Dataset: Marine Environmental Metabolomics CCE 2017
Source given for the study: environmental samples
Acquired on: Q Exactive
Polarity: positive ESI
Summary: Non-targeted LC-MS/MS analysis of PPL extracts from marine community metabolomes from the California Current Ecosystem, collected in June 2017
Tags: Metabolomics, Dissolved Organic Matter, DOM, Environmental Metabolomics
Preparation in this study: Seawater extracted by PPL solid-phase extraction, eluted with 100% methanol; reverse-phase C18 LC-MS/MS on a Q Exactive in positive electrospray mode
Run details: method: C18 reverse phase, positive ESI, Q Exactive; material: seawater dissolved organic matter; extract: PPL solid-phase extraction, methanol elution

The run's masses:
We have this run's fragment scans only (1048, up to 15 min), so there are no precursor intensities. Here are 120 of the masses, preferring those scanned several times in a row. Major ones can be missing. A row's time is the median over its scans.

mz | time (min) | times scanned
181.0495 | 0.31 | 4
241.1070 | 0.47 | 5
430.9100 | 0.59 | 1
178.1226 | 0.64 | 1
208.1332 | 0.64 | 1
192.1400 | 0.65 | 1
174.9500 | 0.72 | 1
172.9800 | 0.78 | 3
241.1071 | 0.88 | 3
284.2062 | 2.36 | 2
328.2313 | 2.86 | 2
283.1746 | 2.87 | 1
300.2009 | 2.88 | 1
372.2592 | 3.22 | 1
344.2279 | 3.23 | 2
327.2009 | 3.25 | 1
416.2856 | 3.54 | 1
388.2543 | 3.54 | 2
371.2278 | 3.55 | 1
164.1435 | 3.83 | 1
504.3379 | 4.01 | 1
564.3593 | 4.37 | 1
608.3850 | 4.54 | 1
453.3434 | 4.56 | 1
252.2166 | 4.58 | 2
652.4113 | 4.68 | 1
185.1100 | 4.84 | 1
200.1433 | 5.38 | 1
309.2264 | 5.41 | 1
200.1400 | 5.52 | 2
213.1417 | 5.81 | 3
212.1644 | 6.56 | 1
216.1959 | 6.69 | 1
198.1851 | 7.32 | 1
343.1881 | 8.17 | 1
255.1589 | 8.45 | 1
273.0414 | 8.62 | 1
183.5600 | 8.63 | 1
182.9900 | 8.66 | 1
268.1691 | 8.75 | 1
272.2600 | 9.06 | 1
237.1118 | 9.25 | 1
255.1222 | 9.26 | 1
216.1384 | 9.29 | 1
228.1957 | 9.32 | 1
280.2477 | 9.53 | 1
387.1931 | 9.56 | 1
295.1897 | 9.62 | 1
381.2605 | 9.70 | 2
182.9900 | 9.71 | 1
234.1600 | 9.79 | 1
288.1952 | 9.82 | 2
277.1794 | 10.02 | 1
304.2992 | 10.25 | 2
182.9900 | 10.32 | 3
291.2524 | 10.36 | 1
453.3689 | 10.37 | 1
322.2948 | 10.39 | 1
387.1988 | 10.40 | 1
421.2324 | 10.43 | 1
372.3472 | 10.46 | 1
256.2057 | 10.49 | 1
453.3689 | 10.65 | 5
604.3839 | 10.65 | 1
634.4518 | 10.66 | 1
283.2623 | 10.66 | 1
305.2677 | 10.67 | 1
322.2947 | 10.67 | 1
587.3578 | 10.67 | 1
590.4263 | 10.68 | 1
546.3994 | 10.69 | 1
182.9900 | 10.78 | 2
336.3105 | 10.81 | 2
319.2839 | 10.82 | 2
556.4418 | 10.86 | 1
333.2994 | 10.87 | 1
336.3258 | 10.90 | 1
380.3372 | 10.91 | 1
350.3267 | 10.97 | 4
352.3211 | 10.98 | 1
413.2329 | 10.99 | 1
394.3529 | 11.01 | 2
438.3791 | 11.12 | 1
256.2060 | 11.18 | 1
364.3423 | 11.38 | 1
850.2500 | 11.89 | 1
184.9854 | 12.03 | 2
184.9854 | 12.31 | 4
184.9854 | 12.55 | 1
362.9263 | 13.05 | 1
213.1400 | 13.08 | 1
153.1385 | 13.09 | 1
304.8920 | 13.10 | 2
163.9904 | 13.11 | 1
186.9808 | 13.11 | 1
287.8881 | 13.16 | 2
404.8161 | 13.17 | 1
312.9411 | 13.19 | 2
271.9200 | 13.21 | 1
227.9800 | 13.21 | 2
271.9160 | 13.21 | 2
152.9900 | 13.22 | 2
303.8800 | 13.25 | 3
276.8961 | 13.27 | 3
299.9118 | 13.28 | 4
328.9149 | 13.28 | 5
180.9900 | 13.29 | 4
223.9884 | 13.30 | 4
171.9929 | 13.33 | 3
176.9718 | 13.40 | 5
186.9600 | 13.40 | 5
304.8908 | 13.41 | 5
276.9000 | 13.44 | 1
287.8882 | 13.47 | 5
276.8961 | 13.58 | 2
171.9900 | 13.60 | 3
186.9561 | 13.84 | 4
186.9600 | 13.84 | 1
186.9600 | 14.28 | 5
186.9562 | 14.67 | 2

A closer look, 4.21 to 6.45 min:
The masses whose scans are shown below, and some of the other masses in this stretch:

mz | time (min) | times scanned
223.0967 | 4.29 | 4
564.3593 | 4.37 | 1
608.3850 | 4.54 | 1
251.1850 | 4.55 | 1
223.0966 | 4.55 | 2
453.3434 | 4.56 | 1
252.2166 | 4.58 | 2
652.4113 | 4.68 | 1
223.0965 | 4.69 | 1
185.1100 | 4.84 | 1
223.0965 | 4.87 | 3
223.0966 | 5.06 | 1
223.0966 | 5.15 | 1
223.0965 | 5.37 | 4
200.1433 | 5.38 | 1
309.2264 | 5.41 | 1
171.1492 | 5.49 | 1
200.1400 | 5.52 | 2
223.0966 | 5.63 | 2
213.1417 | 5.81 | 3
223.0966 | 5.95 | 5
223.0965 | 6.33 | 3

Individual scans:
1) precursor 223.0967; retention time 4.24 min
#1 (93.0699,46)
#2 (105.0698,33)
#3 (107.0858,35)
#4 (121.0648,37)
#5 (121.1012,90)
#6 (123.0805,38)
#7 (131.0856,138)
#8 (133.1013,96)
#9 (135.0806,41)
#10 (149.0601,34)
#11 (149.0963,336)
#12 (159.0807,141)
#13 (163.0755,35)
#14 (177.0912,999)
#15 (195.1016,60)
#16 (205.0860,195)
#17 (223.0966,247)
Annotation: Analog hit: a known compound | CC(C(=O)O)=C1CCC2(C)CCC(=O)C(C)C2C1=O | [M+H]+ | delta -42.0470 | -C3H6. That gives C12H14O4 ([M+H]+). The formula is firmer than the structure.
Peak formulas, by exact mass:
  223.0966 = C12H15O4+ (precursor)
  205.0860 = C12H13O3+ loss of H2O
  195.1016 = C11H15O3+ loss of CO
  177.0912 = C11H13O2+ loss of CH2O2
  163.0755 = C10H11O2+ loss of C2H4O2
  159.0807 = C11H11O+ loss of CH2O2 + H2O
  149.0963 = C10H13O+ loss of C2H2O3
  149.0601 = C9H9O2+ loss of C3H6O2
  135.0806 = C9H11O+ loss of C3H4O3
  133.1013 = C10H13+ loss of C2H2O4
  131.0856 = C10H11+ loss of C2H4O4
  123.0805 = C8H11O+
  121.1012 = C9H13+
  121.0648 = C8H9O+
  107.0858 = C8H11+
  105.0698 = C8H9+
  93.0699 = C7H9+

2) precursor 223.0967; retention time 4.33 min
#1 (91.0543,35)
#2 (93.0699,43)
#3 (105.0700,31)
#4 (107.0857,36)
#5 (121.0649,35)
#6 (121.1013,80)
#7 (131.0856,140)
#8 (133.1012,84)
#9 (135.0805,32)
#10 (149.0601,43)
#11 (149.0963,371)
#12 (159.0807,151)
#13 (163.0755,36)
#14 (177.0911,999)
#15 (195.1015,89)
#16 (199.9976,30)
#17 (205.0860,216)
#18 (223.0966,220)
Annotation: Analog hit: a known compound | CC(C(=O)O)=C1CCC2(C)CCC(=O)C(C)C2C1=O | [M+H]+ | delta -42.0470 | -C3H6. Formula C12H14O4, [M+H]+. The formula is firmer than the structure.
Peak formulas, by exact mass:
  223.0966 = C12H15O4+ (precursor)
  205.0860 = C12H13O3+ loss of H2O
  195.1015 = C11H15O3+ loss of CO
  177.0911 = C11H13O2+ loss of CH2O2
  163.0755 = C10H11O2+ loss of C2H4O2
  159.0807 = C11H11O+ loss of CH2O2 + H2O
  149.0963 = C10H13O+ loss of C2H2O3
  149.0601 = C9H9O2+ loss of C3H6O2
  135.0805 = C9H11O+ loss of C3H4O3
  133.1012 = C10H13+ loss of C2H2O4
  131.0856 = C10H11+ loss of C2H4O4
  121.1013 = C9H13+
  121.0649 = C8H9O+
  107.0857 = C8H11+
  105.0700 = C8H9+
  93.0699 = C7H9+
  91.0543 = C7H7+

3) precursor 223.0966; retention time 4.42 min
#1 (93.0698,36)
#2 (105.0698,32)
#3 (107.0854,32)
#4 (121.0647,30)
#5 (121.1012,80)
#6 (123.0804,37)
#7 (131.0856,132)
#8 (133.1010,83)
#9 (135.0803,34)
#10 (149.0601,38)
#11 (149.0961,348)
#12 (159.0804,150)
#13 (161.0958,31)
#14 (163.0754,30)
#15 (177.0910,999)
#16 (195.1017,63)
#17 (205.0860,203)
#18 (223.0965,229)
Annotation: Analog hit: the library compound | CC(C(=O)O)=C1CCC2(C)CCC(=O)C(C)C2C1=O | [M+H]+ | delta -42.0470 | -C3H6. So [M+H]+ of C12H14O4. The scaffold is a hypothesis.
Peak formulas, by exact mass:
  223.0965 = C12H15O4+ (precursor)
  205.0860 = C12H13O3+ loss of H2O
  195.1017 = C11H15O3+ loss of CO
  177.0910 = C11H13O2+ loss of CH2O2
  163.0754 = C10H11O2+ loss of C2H4O2
  161.0958 = C11H13O+ loss of CH2O3
  159.0804 = C11H11O+ loss of CH2O2 + H2O
  149.0961 = C10H13O+ loss of C2H2O3
  149.0601 = C9H9O2+ loss of C3H6O2
  135.0803 = C9H11O+ loss of C3H4O3
  133.1010 = C10H13+ loss of C2H2O4
  131.0856 = C10H11+ loss of C2H4O4
  123.0804 = C8H11O+
  121.1012 = C9H13+
  121.0647 = C8H9O+
  107.0854 = C8H11+
  105.0698 = C8H9+
  93.0698 = C7H9+

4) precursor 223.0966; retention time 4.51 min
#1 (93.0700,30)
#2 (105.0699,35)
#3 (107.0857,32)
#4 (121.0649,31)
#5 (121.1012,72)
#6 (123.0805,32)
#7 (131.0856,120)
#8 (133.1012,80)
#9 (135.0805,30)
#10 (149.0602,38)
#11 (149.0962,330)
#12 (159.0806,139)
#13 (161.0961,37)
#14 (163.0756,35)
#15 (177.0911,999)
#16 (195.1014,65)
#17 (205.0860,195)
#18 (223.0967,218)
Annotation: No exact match. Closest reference: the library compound, CC(C(=O)O)=C1CCC2(C)CCC(=O)C(C)C2C1=O ([M+H]+ 265.1434), shifted by -42.0470 (-C3H6). Formula C12H14O4, [M+H]+. The formula is firmer than the structure.
Peak formulas, by exact mass:
  223.0967 = C12H15O4+ (precursor)
  205.0860 = C12H13O3+ loss of H2O
  195.1014 = C11H15O3+ loss of CO
  177.0911 = C11H13O2+ loss of CH2O2
  163.0756 = C10H11O2+ loss of C2H4O2
  161.0961 = C11H13O+ loss of CH2O3
  159.0806 = C11H11O+ loss of CH2O2 + H2O
  149.0962 = C10H13O+ loss of C2H2O3
  149.0602 = C9H9O2+ loss of C3H6O2
  135.0805 = C9H11O+ loss of C3H4O3
  133.1012 = C10H13+ loss of C2H2O4
  131.0856 = C10H11+ loss of C2H4O4
  123.0805 = C8H11O+
  121.1012 = C9H13+
  121.0649 = C8H9O+
  107.0857 = C8H11+
  105.0699 = C8H9+
  93.0700 = C7H9+

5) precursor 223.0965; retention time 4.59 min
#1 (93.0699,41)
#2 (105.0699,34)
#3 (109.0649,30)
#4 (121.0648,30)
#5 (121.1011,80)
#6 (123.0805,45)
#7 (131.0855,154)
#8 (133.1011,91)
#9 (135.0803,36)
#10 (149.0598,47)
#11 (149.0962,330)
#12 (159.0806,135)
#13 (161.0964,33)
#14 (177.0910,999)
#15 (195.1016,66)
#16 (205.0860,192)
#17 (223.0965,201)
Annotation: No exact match. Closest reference: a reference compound, CC(C(=O)O)=C1CCC2(C)CCC(=O)C(C)C2C1=O ([M+H]+ 265.1434), shifted by -42.0470 (-C3H6). That gives C12H14O4 ([M+H]+). Treat the relationship as a lead only.
Peak formulas, by exact mass:
  223.0965 = C12H15O4+ (precursor)
  205.0860 = C12H13O3+ loss of H2O
  195.1016 = C11H15O3+ loss of CO
  177.0910 = C11H13O2+ loss of CH2O2
  161.0964 = C11H13O+ loss of CH2O3
  159.0806 = C11H11O+ loss of CH2O2 + H2O
  149.0962 = C10H13O+ loss of C2H2O3
  149.0598 = C9H9O2+ loss of C3H6O2
  135.0803 = C9H11O+ loss of C3H4O3
  133.1011 = C10H13+ loss of C2H2O4
  131.0855 = C10H11+ loss of C2H4O4
  123.0805 = C8H11O+
  121.1011 = C9H13+
  121.0648 = C8H9O+
  109.0649 = C7H9O+
  105.0699 = C8H9+
  93.0699 = C7H9+

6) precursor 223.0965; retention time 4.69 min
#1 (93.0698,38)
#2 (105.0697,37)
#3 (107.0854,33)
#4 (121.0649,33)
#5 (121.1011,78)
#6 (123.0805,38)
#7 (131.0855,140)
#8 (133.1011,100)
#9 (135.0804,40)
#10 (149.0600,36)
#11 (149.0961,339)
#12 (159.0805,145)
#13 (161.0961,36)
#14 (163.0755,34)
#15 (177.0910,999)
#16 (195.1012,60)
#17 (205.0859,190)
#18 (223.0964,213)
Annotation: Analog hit: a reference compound | CC(C(=O)O)=C1CCC2(C)CCC(=O)C(C)C2C1=O | [M+H]+ | delta -42.0470 | -C3H6. Ion C12H15O4+, neutral C12H14O4. The formula is firmer than the structure.
Peak formulas, by exact mass:
  223.0964 = C12H15O4+ (precursor)
  205.0859 = C12H13O3+ loss of H2O
  195.1012 = C11H15O3+ loss of CO
  177.0910 = C11H13O2+ loss of CH2O2
  163.0755 = C10H11O2+ loss of C2H4O2
  161.0961 = C11H13O+ loss of CH2O3
  159.0805 = C11H11O+ loss of CH2O2 + H2O
  149.0961 = C10H13O+ loss of C2H2O3
  149.0600 = C9H9O2+ loss of C3H6O2
  135.0804 = C9H11O+ loss of C3H4O3
  133.1011 = C10H13+ loss of C2H2O4
  131.0855 = C10H11+ loss of C2H4O4
  123.0805 = C8H11O+
  121.1011 = C9H13+
  121.0649 = C8H9O+
  107.0854 = C8H11+
  105.0697 = C8H9+
  93.0698 = C7H9+

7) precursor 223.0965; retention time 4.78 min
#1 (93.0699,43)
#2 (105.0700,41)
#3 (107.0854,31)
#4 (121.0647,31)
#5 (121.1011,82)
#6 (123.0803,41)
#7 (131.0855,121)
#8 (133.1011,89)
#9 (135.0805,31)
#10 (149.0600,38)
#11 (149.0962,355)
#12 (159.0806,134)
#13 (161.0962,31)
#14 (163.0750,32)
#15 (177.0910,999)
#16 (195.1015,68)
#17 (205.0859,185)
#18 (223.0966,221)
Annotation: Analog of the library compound (CC(C(=O)O)=C1CCC2(C)CCC(=O)C(C)C2C1=O); mass difference -42.0470, -C3H6. Ion C12H15O4+, neutral C12H14O4. Treat the relationship as a lead only.
Peak formulas, by exact mass:
  223.0966 = C12H15O4+ (precursor)
  205.0859 = C12H13O3+ loss of H2O
  195.1015 = C11H15O3+ loss of CO
  177.0910 = C11H13O2+ loss of CH2O2
  163.0750 = C10H11O2+ loss of C2H4O2
  161.0962 = C11H13O+ loss of CH2O3
  159.0806 = C11H11O+ loss of CH2O2 + H2O
  149.0962 = C10H13O+ loss of C2H2O3
  149.0600 = C9H9O2+ loss of C3H6O2
  135.0805 = C9H11O+ loss of C3H4O3
  133.1011 = C10H13+ loss of C2H2O4
  131.0855 = C10H11+ loss of C2H4O4
  123.0803 = C8H11O+
  121.1011 = C9H13+
  121.0647 = C8H9O+
  107.0854 = C8H11+
  105.0700 = C8H9+
  93.0699 = C7H9+

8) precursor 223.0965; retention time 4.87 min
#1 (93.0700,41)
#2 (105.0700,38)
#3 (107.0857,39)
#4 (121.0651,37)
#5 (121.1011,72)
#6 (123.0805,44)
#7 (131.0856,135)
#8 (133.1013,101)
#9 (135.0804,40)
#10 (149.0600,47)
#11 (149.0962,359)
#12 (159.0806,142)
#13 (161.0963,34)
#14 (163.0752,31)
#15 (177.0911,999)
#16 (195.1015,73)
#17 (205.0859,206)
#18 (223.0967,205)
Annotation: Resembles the [M+H]+ spectrum of a known compound (CC(C(=O)O)=C1CCC2(C)CCC(=O)C(C)C2C1=O, m/z 265.1434); the precursor differs by -C3H6. Formula C12H14O4, [M+H]+. The link is tentative.
Peak formulas, by exact mass:
  223.0967 = C12H15O4+ (precursor)
  205.0859 = C12H13O3+ loss of H2O
  195.1015 = C11H15O3+ loss of CO
  177.0911 = C11H13O2+ loss of CH2O2
  163.0752 = C10H11O2+ loss of C2H4O2
  161.0963 = C11H13O+ loss of CH2O3
  159.0806 = C11H11O+ loss of CH2O2 + H2O
  149.0962 = C10H13O+ loss of C2H2O3
  149.0600 = C9H9O2+ loss of C3H6O2
  135.0804 = C9H11O+ loss of C3H4O3
  133.1013 = C10H13+ loss of C2H2O4
  131.0856 = C10H11+ loss of C2H4O4
  123.0805 = C8H11O+
  121.1011 = C9H13+
  121.0651 = C8H9O+
  107.0857 = C8H11+
  105.0700 = C8H9+
  93.0700 = C7H9+

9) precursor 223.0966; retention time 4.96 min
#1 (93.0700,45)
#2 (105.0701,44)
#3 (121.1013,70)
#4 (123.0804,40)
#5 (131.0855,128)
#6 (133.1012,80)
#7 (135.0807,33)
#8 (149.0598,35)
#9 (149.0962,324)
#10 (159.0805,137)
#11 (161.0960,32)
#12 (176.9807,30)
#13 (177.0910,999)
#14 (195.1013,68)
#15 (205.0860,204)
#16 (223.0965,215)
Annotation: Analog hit: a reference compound | CC(C(=O)O)=C1CCC2(C)CCC(=O)C(C)C2C1=O | [M+H]+ | delta -42.0470 | -C3H6. Ion C12H15O4+, neutral C12H14O4. Treat the relationship as a lead only.
Peak formulas, by exact mass:
  223.0965 = C12H15O4+ (precursor)
  205.0860 = C12H13O3+ loss of H2O
  195.1013 = C11H15O3+ loss of CO
  177.0910 = C11H13O2+ loss of CH2O2
  161.0960 = C11H13O+ loss of CH2O3
  159.0805 = C11H11O+ loss of CH2O2 + H2O
  149.0962 = C10H13O+ loss of C2H2O3
  149.0598 = C9H9O2+ loss of C3H6O2
  135.0807 = C9H11O+ loss of C3H4O3
  133.1012 = C10H13+ loss of C2H2O4
  131.0855 = C10H11+ loss of C2H4O4
  123.0804 = C8H11O+
  121.1013 = C9H13+
  105.0701 = C8H9+
  93.0700 = C7H9+

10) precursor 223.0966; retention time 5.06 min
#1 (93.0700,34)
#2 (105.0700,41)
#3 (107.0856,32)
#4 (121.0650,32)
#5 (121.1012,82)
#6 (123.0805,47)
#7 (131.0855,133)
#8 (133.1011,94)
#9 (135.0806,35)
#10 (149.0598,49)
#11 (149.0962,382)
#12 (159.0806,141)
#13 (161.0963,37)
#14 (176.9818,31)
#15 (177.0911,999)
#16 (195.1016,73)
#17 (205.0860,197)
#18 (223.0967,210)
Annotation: Level 3: related to the [M+H]+ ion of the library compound, CC(C(=O)O)=C1CCC2(C)CCC(=O)C(C)C2C1=O, with -C3H6 (-42.0470 Da). So [M+H]+ of C12H14O4. The formula is firmer than the structure.
Peak formulas, by exact mass:
  223.0967 = C12H15O4+ (precursor)
  205.0860 = C12H13O3+ loss of H2O
  195.1016 = C11H15O3+ loss of CO
  177.0911 = C11H13O2+ loss of CH2O2
  161.0963 = C11H13O+ loss of CH2O3
  159.0806 = C11H11O+ loss of CH2O2 + H2O
  149.0962 = C10H13O+ loss of C2H2O3
  149.0598 = C9H9O2+ loss of C3H6O2
  135.0806 = C9H11O+ loss of C3H4O3
  133.1011 = C10H13+ loss of C2H2O4
  131.0855 = C10H11+ loss of C2H4O4
  123.0805 = C8H11O+
  121.1012 = C9H13+
  121.0650 = C8H9O+
  107.0856 = C8H11+
  105.0700 = C8H9+
  93.0700 = C7H9+

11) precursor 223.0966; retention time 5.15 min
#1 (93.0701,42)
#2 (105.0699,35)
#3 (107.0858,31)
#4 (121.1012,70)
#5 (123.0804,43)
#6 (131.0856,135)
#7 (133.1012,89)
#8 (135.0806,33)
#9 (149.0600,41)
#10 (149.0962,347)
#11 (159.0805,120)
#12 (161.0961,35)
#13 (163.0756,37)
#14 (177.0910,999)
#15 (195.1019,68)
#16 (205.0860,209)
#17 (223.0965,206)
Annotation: Level 3: related to the [M+H]+ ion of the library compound, CC(C(=O)O)=C1CCC2(C)CCC(=O)C(C)C2C1=O, with -C3H6 (-42.0470 Da). Formula C12H14O4, [M+H]+. The formula is firmer than the structure.
Peak formulas, by exact mass:
  223.0965 = C12H15O4+ (precursor)
  205.0860 = C12H13O3+ loss of H2O
  195.1019 = C11H15O3+ loss of CO
  177.0910 = C11H13O2+ loss of CH2O2
  163.0756 = C10H11O2+ loss of C2H4O2
  161.0961 = C11H13O+ loss of CH2O3
  159.0805 = C11H11O+ loss of CH2O2 + H2O
  149.0962 = C10H13O+ loss of C2H2O3
  149.0600 = C9H9O2+ loss of C3H6O2
  135.0806 = C9H11O+ loss of C3H4O3
  133.1012 = C10H13+ loss of C2H2O4
  131.0856 = C10H11+ loss of C2H4O4
  123.0804 = C8H11O+
  121.1012 = C9H13+
  107.0858 = C8H11+
  105.0699 = C8H9+
  93.0701 = C7H9+

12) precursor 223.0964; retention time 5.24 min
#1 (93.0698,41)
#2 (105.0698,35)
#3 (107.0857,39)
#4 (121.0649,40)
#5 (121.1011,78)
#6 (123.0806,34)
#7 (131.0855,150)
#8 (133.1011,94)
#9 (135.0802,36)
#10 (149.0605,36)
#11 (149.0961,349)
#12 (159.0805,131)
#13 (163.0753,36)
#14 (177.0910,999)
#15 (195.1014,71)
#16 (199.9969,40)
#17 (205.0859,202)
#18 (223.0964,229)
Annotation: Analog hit: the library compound | CC(C(=O)O)=C1CCC2(C)CCC(=O)C(C)C2C1=O | [M+H]+ | delta -42.0470 | -C3H6. Formula C12H14O4, [M+H]+. The link is tentative.
Peak formulas, by exact mass:
  223.0964 = C12H15O4+ (precursor)
  205.0859 = C12H13O3+ loss of H2O
  195.1014 = C11H15O3+ loss of CO
  177.0910 = C11H13O2+ loss of CH2O2
  163.0753 = C10H11O2+ loss of C2H4O2
  159.0805 = C11H11O+ loss of CH2O2 + H2O
  149.0961 = C10H13O+ loss of C2H2O3
  149.0605 = C9H9O2+ loss of C3H6O2
  135.0802 = C9H11O+ loss of C3H4O3
  133.1011 = C10H13+ loss of C2H2O4
  131.0855 = C10H11+ loss of C2H4O4
  123.0806 = C8H11O+
  121.1011 = C9H13+
  121.0649 = C8H9O+
  107.0857 = C8H11+
  105.0698 = C8H9+
  93.0698 = C7H9+

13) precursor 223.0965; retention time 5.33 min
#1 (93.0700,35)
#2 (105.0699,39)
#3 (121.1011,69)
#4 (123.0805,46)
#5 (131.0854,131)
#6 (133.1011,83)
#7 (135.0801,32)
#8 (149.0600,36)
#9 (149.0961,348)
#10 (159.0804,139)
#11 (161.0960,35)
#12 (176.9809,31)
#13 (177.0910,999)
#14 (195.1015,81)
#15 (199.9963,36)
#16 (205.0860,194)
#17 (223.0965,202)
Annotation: Level 3: related to the [M+H]+ ion of a known compound, CC(C(=O)O)=C1CCC2(C)CCC(=O)C(C)C2C1=O, with -C3H6 (-42.0470 Da). Likely C12H14O4, observed as [M+H]+. The formula is firmer than the structure.
Peak formulas, by exact mass:
  223.0965 = C12H15O4+ (precursor)
  205.0860 = C12H13O3+ loss of H2O
  195.1015 = C11H15O3+ loss of CO
  177.0910 = C11H13O2+ loss of CH2O2
  161.0960 = C11H13O+ loss of CH2O3
  159.0804 = C11H11O+ loss of CH2O2 + H2O
  149.0961 = C10H13O+ loss of C2H2O3
  149.0600 = C9H9O2+ loss of C3H6O2
  135.0801 = C9H11O+ loss of C3H4O3
  133.1011 = C10H13+ loss of C2H2O4
  131.0854 = C10H11+ loss of C2H4O4
  123.0805 = C8H11O+
  121.1011 = C9H13+
  105.0699 = C8H9+
  93.0700 = C7H9+

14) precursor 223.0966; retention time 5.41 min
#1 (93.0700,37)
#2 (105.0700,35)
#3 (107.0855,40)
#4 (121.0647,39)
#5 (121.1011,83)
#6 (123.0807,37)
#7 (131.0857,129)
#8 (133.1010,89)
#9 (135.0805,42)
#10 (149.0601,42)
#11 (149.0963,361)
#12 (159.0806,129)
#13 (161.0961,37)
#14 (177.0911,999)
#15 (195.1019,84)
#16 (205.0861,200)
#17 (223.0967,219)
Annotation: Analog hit: a known compound | CC(C(=O)O)=C1CCC2(C)CCC(=O)C(C)C2C1=O | [M+H]+ | delta -42.0470 | -C3H6. Formula C12H14O4, [M+H]+. Treat the relationship as a lead only.
Peak formulas, by exact mass:
  223.0967 = C12H15O4+ (precursor)
  205.0861 = C12H13O3+ loss of H2O
  195.1019 = C11H15O3+ loss of CO
  177.0911 = C11H13O2+ loss of CH2O2
  161.0961 = C11H13O+ loss of CH2O3
  159.0806 = C11H11O+ loss of CH2O2 + H2O
  149.0963 = C10H13O+ loss of C2H2O3
  149.0601 = C9H9O2+ loss of C3H6O2
  135.0805 = C9H11O+ loss of C3H4O3
  133.1010 = C10H13+ loss of C2H2O4
  131.0857 = C10H11+ loss of C2H4O4
  123.0807 = C8H11O+
  121.1011 = C9H13+
  121.0647 = C8H9O+
  107.0855 = C8H11+
  105.0700 = C8H9+
  93.0700 = C7H9+

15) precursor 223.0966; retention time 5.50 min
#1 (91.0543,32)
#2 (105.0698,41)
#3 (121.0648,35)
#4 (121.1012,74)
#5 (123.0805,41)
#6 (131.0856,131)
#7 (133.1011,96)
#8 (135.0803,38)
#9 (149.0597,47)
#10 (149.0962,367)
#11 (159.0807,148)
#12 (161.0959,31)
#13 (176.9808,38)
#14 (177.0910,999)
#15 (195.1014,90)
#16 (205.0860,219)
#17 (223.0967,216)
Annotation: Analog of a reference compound (CC(C(=O)O)=C1CCC2(C)CCC(=O)C(C)C2C1=O); mass difference -42.0470, -C3H6. So [M+H]+ of C12H14O4. Treat the relationship as a lead only.
Peak formulas, by exact mass:
  223.0967 = C12H15O4+ (precursor)
  205.0860 = C12H13O3+ loss of H2O
  195.1014 = C11H15O3+ loss of CO
  177.0910 = C11H13O2+ loss of CH2O2
  161.0959 = C11H13O+ loss of CH2O3
  159.0807 = C11H11O+ loss of CH2O2 + H2O
  149.0962 = C10H13O+ loss of C2H2O3
  149.0597 = C9H9O2+ loss of C3H6O2
  135.0803 = C9H11O+ loss of C3H4O3
  133.1011 = C10H13+ loss of C2H2O4
  131.0856 = C10H11+ loss of C2H4O4
  123.0805 = C8H11O+
  121.1012 = C9H13+
  121.0648 = C8H9O+
  105.0698 = C8H9+
  91.0543 = C7H7+

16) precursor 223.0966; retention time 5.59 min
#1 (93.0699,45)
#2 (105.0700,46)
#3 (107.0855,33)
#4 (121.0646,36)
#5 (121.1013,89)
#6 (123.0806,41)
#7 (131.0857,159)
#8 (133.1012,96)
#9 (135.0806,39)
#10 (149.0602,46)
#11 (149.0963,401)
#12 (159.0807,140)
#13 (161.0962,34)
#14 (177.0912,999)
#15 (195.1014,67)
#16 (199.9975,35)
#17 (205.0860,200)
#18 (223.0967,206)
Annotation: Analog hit: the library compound | CC(C(=O)O)=C1CCC2(C)CCC(=O)C(C)C2C1=O | [M+H]+ | delta -42.0470 | -C3H6. Ion C12H15O4+, neutral C12H14O4. The link is tentative.
Peak formulas, by exact mass:
  223.0967 = C12H15O4+ (precursor)
  205.0860 = C12H13O3+ loss of H2O
  195.1014 = C11H15O3+ loss of CO
  177.0912 = C11H13O2+ loss of CH2O2
  161.0962 = C11H13O+ loss of CH2O3
  159.0807 = C11H11O+ loss of CH2O2 + H2O
  149.0963 = C10H13O+ loss of C2H2O3
  149.0602 = C9H9O2+ loss of C3H6O2
  135.0806 = C9H11O+ loss of C3H4O3
  133.1012 = C10H13+ loss of C2H2O4
  131.0857 = C10H11+ loss of C2H4O4
  123.0806 = C8H11O+
  121.1013 = C9H13+
  121.0646 = C8H9O+
  107.0855 = C8H11+
  105.0700 = C8H9+
  93.0699 = C7H9+

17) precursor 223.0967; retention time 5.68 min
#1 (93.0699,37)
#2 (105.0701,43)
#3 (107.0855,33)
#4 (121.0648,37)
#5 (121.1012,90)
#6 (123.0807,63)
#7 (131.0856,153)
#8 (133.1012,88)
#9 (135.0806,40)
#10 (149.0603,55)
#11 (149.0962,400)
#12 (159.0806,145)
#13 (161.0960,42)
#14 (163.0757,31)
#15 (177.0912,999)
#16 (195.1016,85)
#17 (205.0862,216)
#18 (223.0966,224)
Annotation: Likely formula C12H14O4 ([M+H]+, ion C12H15O4+).
Peak formulas, by exact mass:
  223.0966 = C12H15O4+ (precursor)
  205.0862 = C12H13O3+ loss of H2O
  195.1016 = C11H15O3+ loss of CO
  177.0912 = C11H13O2+ loss of CH2O2
  161.0960 = C11H13O+ loss of CH2O3
  159.0806 = C11H11O+ loss of CH2O2 + H2O
  149.0962 = C10H13O+ loss of C2H2O3
  149.0603 = C9H9O2+ loss of C3H6O2
  135.0806 = C9H11O+ loss of C3H4O3
  133.1012 = C10H13+ loss of C2H2O4
  131.0856 = C10H11+ loss of C2H4O4
  123.0807 = C8H11O+
  121.1012 = C9H13+
  105.0701 = C8H9+

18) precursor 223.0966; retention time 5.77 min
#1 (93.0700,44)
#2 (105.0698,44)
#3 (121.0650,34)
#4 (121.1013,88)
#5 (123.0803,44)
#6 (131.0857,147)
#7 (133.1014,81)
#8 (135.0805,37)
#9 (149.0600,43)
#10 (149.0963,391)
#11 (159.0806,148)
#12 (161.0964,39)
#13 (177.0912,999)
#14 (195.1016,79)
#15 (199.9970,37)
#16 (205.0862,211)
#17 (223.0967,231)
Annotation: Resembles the [M+H]+ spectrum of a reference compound (CC(C(=O)O)=C1CCC2(C)CCC(=O)C(C)C2C1=O, m/z 265.1434); the precursor differs by -C3H6. Formula C12H14O4, [M+H]+. The scaffold is a hypothesis.
Peak formulas, by exact mass:
  223.0967 = C12H15O4+ (precursor)
  205.0862 = C12H13O3+ loss of H2O
  195.1016 = C11H15O3+ loss of CO
  177.0912 = C11H13O2+ loss of CH2O2
  161.0964 = C11H13O+ loss of CH2O3
  159.0806 = C11H11O+ loss of CH2O2 + H2O
  149.0963 = C10H13O+ loss of C2H2O3
  149.0600 = C9H9O2+ loss of C3H6O2
  135.0805 = C9H11O+ loss of C3H4O3
  133.1014 = C10H13+ loss of C2H2O4
  131.0857 = C10H11+ loss of C2H4O4
  123.0803 = C8H11O+
  121.1013 = C9H13+
  121.0650 = C8H9O+
  105.0698 = C8H9+
  93.0700 = C7H9+

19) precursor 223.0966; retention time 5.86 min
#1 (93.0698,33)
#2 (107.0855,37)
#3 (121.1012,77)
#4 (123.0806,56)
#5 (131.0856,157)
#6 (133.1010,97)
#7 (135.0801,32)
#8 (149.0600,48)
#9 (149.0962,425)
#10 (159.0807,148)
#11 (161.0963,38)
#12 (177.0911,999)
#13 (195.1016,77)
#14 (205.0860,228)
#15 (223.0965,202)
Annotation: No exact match. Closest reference: a known compound, CC(C(=O)O)=C1CCC2(C)CCC(=O)C(C)C2C1=O ([M+H]+ 265.1434), shifted by -42.0470 (-C3H6). Ion C12H15O4+, neutral C12H14O4. The link is tentative.
Peak formulas, by exact mass:
  223.0965 = C12H15O4+ (precursor)
  205.0860 = C12H13O3+ loss of H2O
  195.1016 = C11H15O3+ loss of CO
  177.0911 = C11H13O2+ loss of CH2O2
  161.0963 = C11H13O+ loss of CH2O3
  159.0807 = C11H11O+ loss of CH2O2 + H2O
  149.0962 = C10H13O+ loss of C2H2O3
  149.0600 = C9H9O2+ loss of C3H6O2
  135.0801 = C9H11O+ loss of C3H4O3
  133.1010 = C10H13+ loss of C2H2O4
  131.0856 = C10H11+ loss of C2H4O4
  123.0806 = C8H11O+
  121.1012 = C9H13+
  107.0855 = C8H11+
  93.0698 = C7H9+

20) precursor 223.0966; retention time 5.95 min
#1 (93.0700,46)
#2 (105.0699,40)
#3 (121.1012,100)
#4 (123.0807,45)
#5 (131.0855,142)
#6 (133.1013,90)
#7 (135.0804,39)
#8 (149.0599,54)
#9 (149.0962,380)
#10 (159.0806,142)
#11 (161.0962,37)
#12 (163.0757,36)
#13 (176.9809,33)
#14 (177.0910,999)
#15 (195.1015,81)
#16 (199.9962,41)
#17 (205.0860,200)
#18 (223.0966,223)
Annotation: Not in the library, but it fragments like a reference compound (CC(C(=O)O)=C1CCC2(C)CCC(=O)C(C)C2C1=O) offset by -42.0470 = -C3H6. Likely C12H14O4, observed as [M+H]+. Treat the relationship as a lead only.
Peak formulas, by exact mass:
  223.0966 = C12H15O4+ (precursor)
  205.0860 = C12H13O3+ loss of H2O
  195.1015 = C11H15O3+ loss of CO
  177.0910 = C11H13O2+ loss of CH2O2
  163.0757 = C10H11O2+ loss of C2H4O2
  161.0962 = C11H13O+ loss of CH2O3
  159.0806 = C11H11O+ loss of CH2O2 + H2O
  149.0962 = C10H13O+ loss of C2H2O3
  149.0599 = C9H9O2+ loss of C3H6O2
  135.0804 = C9H11O+ loss of C3H4O3
  133.1013 = C10H13+ loss of C2H2O4
  131.0855 = C10H11+ loss of C2H4O4
  123.0807 = C8H11O+
  121.1012 = C9H13+
  105.0699 = C8H9+
  93.0700 = C7H9+

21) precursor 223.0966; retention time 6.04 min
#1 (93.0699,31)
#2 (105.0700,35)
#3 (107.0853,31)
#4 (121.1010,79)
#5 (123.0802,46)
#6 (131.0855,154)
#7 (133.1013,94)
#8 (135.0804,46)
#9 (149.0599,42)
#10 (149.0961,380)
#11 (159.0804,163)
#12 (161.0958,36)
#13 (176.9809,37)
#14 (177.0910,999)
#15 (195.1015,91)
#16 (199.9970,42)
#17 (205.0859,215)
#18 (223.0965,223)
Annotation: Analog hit: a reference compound | CC(C(=O)O)=C1CCC2(C)CCC(=O)C(C)C2C1=O | [M+H]+ | delta -42.0470 | -C3H6. So [M+H]+ of C12H14O4. Treat the relationship as a lead only.
Peak formulas, by exact mass:
  223.0965 = C12H15O4+ (precursor)
  205.0859 = C12H13O3+ loss of H2O
  195.1015 = C11H15O3+ loss of CO
  177.0910 = C11H13O2+ loss of CH2O2
  161.0958 = C11H13O+ loss of CH2O3
  159.0804 = C11H11O+ loss of CH2O2 + H2O
  149.0961 = C10H13O+ loss of C2H2O3
  149.0599 = C9H9O2+ loss of C3H6O2
  135.0804 = C9H11O+ loss of C3H4O3
  133.1013 = C10H13+ loss of C2H2O4
  131.0855 = C10H11+ loss of C2H4O4
  123.0802 = C8H11O+
  121.1010 = C9H13+
  107.0853 = C8H11+
  105.0700 = C8H9+
  93.0699 = C7H9+

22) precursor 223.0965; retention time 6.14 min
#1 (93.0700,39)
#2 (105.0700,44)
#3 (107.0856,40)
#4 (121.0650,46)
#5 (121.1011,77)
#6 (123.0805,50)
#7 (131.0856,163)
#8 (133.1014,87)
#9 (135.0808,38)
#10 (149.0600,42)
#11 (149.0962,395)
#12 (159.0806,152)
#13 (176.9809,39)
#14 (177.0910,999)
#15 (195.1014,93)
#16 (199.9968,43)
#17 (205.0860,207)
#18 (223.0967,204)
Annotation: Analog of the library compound (CC(C(=O)O)=C1CCC2(C)CCC(=O)C(C)C2C1=O); mass difference -42.0470, -C3H6. That gives C12H14O4 ([M+H]+). Treat the relationship as a lead only.
Peak formulas, by exact mass:
  223.0967 = C12H15O4+ (precursor)
  205.0860 = C12H13O3+ loss of H2O
  195.1014 = C11H15O3+ loss of CO
  177.0910 = C11H13O2+ loss of CH2O2
  159.0806 = C11H11O+ loss of CH2O2 + H2O
  149.0962 = C10H13O+ loss of C2H2O3
  149.0600 = C9H9O2+ loss of C3H6O2
  135.0808 = C9H11O+ loss of C3H4O3
  133.1014 = C10H13+ loss of C2H2O4
  131.0856 = C10H11+ loss of C2H4O4
  123.0805 = C8H11O+
  121.1011 = C9H13+
  121.0650 = C8H9O+
  107.0856 = C8H11+
  105.0700 = C8H9+
  93.0700 = C7H9+

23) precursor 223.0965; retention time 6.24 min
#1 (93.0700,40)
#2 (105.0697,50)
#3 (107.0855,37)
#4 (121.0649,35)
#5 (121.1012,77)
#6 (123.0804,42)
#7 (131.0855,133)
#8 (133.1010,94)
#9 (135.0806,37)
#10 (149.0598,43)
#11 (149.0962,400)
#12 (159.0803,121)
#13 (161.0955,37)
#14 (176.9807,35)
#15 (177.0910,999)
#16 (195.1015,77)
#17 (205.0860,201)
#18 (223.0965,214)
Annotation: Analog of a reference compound (CC(C(=O)O)=C1CCC2(C)CCC(=O)C(C)C2C1=O); mass difference -42.0470, -C3H6. So [M+H]+ of C12H14O4. The link is tentative.
Peak formulas, by exact mass:
  223.0965 = C12H15O4+ (precursor)
  205.0860 = C12H13O3+ loss of H2O
  195.1015 = C11H15O3+ loss of CO
  177.0910 = C11H13O2+ loss of CH2O2
  161.0955 = C11H13O+ loss of CH2O3
  159.0803 = C11H11O+ loss of CH2O2 + H2O
  149.0962 = C10H13O+ loss of C2H2O3
  149.0598 = C9H9O2+ loss of C3H6O2
  135.0806 = C9H11O+ loss of C3H4O3
  133.1010 = C10H13+ loss of C2H2O4
  131.0855 = C10H11+ loss of C2H4O4
  123.0804 = C8H11O+
  121.1012 = C9H13+
  121.0649 = C8H9O+
  107.0855 = C8H11+
  105.0697 = C8H9+
  93.0700 = C7H9+

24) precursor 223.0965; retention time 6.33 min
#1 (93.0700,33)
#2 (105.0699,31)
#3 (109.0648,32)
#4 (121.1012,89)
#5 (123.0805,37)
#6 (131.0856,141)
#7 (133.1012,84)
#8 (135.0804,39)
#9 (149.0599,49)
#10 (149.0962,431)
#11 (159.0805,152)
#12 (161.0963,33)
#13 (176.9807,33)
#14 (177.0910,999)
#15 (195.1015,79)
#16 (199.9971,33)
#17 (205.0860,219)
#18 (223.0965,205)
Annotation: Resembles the [M+H]+ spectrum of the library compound (CC(C(=O)O)=C1CCC2(C)CCC(=O)C(C)C2C1=O, m/z 265.1434); the precursor differs by -C3H6. So [M+H]+ of C12H14O4. The link is tentative.
Peak formulas, by exact mass:
  223.0965 = C12H15O4+ (precursor)
  205.0860 = C12H13O3+ loss of H2O
  195.1015 = C11H15O3+ loss of CO
  177.0910 = C11H13O2+ loss of CH2O2
  161.0963 = C11H13O+ loss of CH2O3
  159.0805 = C11H11O+ loss of CH2O2 + H2O
  149.0962 = C10H13O+ loss of C2H2O3
  149.0599 = C9H9O2+ loss of C3H6O2
  135.0804 = C9H11O+ loss of C3H4O3
  133.1012 = C10H13+ loss of C2H2O4
  131.0856 = C10H11+ loss of C2H4O4
  123.0805 = C8H11O+
  121.1012 = C9H13+
  109.0648 = C7H9O+
  105.0699 = C8H9+
  93.0700 = C7H9+

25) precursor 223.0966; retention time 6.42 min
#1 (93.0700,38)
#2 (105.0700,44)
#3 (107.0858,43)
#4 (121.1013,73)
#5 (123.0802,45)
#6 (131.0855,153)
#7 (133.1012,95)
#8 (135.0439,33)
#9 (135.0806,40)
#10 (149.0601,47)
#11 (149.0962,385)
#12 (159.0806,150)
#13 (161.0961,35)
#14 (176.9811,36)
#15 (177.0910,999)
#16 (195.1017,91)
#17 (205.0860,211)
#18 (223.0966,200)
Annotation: Level 3: related to the [M+H]+ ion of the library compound, CC(C(=O)O)=C1CCC2(C)CCC(=O)C(C)C2C1=O, with -C3H6 (-42.0470 Da). So [M+H]+ of C12H14O4. The scaffold is a hypothesis.
Peak formulas, by exact mass:
  223.0966 = C12H15O4+ (precursor)
  205.0860 = C12H13O3+ loss of H2O
  195.1017 = C11H15O3+ loss of CO
  177.0910 = C11H13O2+ loss of CH2O2
  161.0961 = C11H13O+ loss of CH2O3
  159.0806 = C11H11O+ loss of CH2O2 + H2O
  149.0962 = C10H13O+ loss of C2H2O3
  149.0601 = C9H9O2+ loss of C3H6O2
  135.0806 = C9H11O+ loss of C3H4O3
  135.0439 = C8H7O2+ loss of C4H8O2
  133.1012 = C10H13+ loss of C2H2O4
  131.0855 = C10H11+ loss of C2H4O4
  123.0802 = C8H11O+
  121.1013 = C9H13+
  107.0858 = C8H11+
  105.0700 = C8H9+
  93.0700 = C7H9+

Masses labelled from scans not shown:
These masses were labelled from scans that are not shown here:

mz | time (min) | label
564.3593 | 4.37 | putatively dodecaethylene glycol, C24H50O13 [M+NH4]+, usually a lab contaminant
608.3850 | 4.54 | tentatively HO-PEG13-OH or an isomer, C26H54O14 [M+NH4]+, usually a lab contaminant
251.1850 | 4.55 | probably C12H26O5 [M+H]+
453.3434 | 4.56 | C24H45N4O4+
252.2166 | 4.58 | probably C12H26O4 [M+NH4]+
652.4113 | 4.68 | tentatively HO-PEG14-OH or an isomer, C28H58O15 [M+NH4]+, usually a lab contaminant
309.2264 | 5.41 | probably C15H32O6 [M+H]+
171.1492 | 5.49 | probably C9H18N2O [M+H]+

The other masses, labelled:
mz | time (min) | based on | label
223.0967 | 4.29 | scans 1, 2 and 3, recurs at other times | probably C12H14O4 [M+H]+ (perhaps background, or a peak's tail)
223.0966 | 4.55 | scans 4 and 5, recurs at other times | probably C12H14O4 [M+H]+ (perhaps background, or a peak's tail)
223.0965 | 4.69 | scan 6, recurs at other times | probably C12H14O4 [M+H]+ (perhaps background, or a peak's tail)
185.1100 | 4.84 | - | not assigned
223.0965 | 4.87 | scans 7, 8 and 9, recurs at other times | probably C12H14O4 [M+H]+ (perhaps background, or a peak's tail)
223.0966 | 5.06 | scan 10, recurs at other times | probably C12H14O4 [M+H]+ (perhaps background, or a peak's tail)
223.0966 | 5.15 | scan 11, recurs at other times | probably C12H14O4 [M+H]+ (perhaps background, or a peak's tail)
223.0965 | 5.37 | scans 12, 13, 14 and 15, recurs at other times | probably C12H14O4 [M+H]+ (perhaps background, or a peak's tail)
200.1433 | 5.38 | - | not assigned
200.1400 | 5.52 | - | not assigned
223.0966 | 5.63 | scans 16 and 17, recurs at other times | probably C12H14O4 [M+H]+ (perhaps background, or a peak's tail)
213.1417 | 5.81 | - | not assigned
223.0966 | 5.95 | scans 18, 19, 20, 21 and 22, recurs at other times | probably C12H14O4 [M+H]+ (perhaps background, or a peak's tail)
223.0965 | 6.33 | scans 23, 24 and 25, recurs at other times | probably C12H14O4 [M+H]+ (perhaps background, or a peak's tail)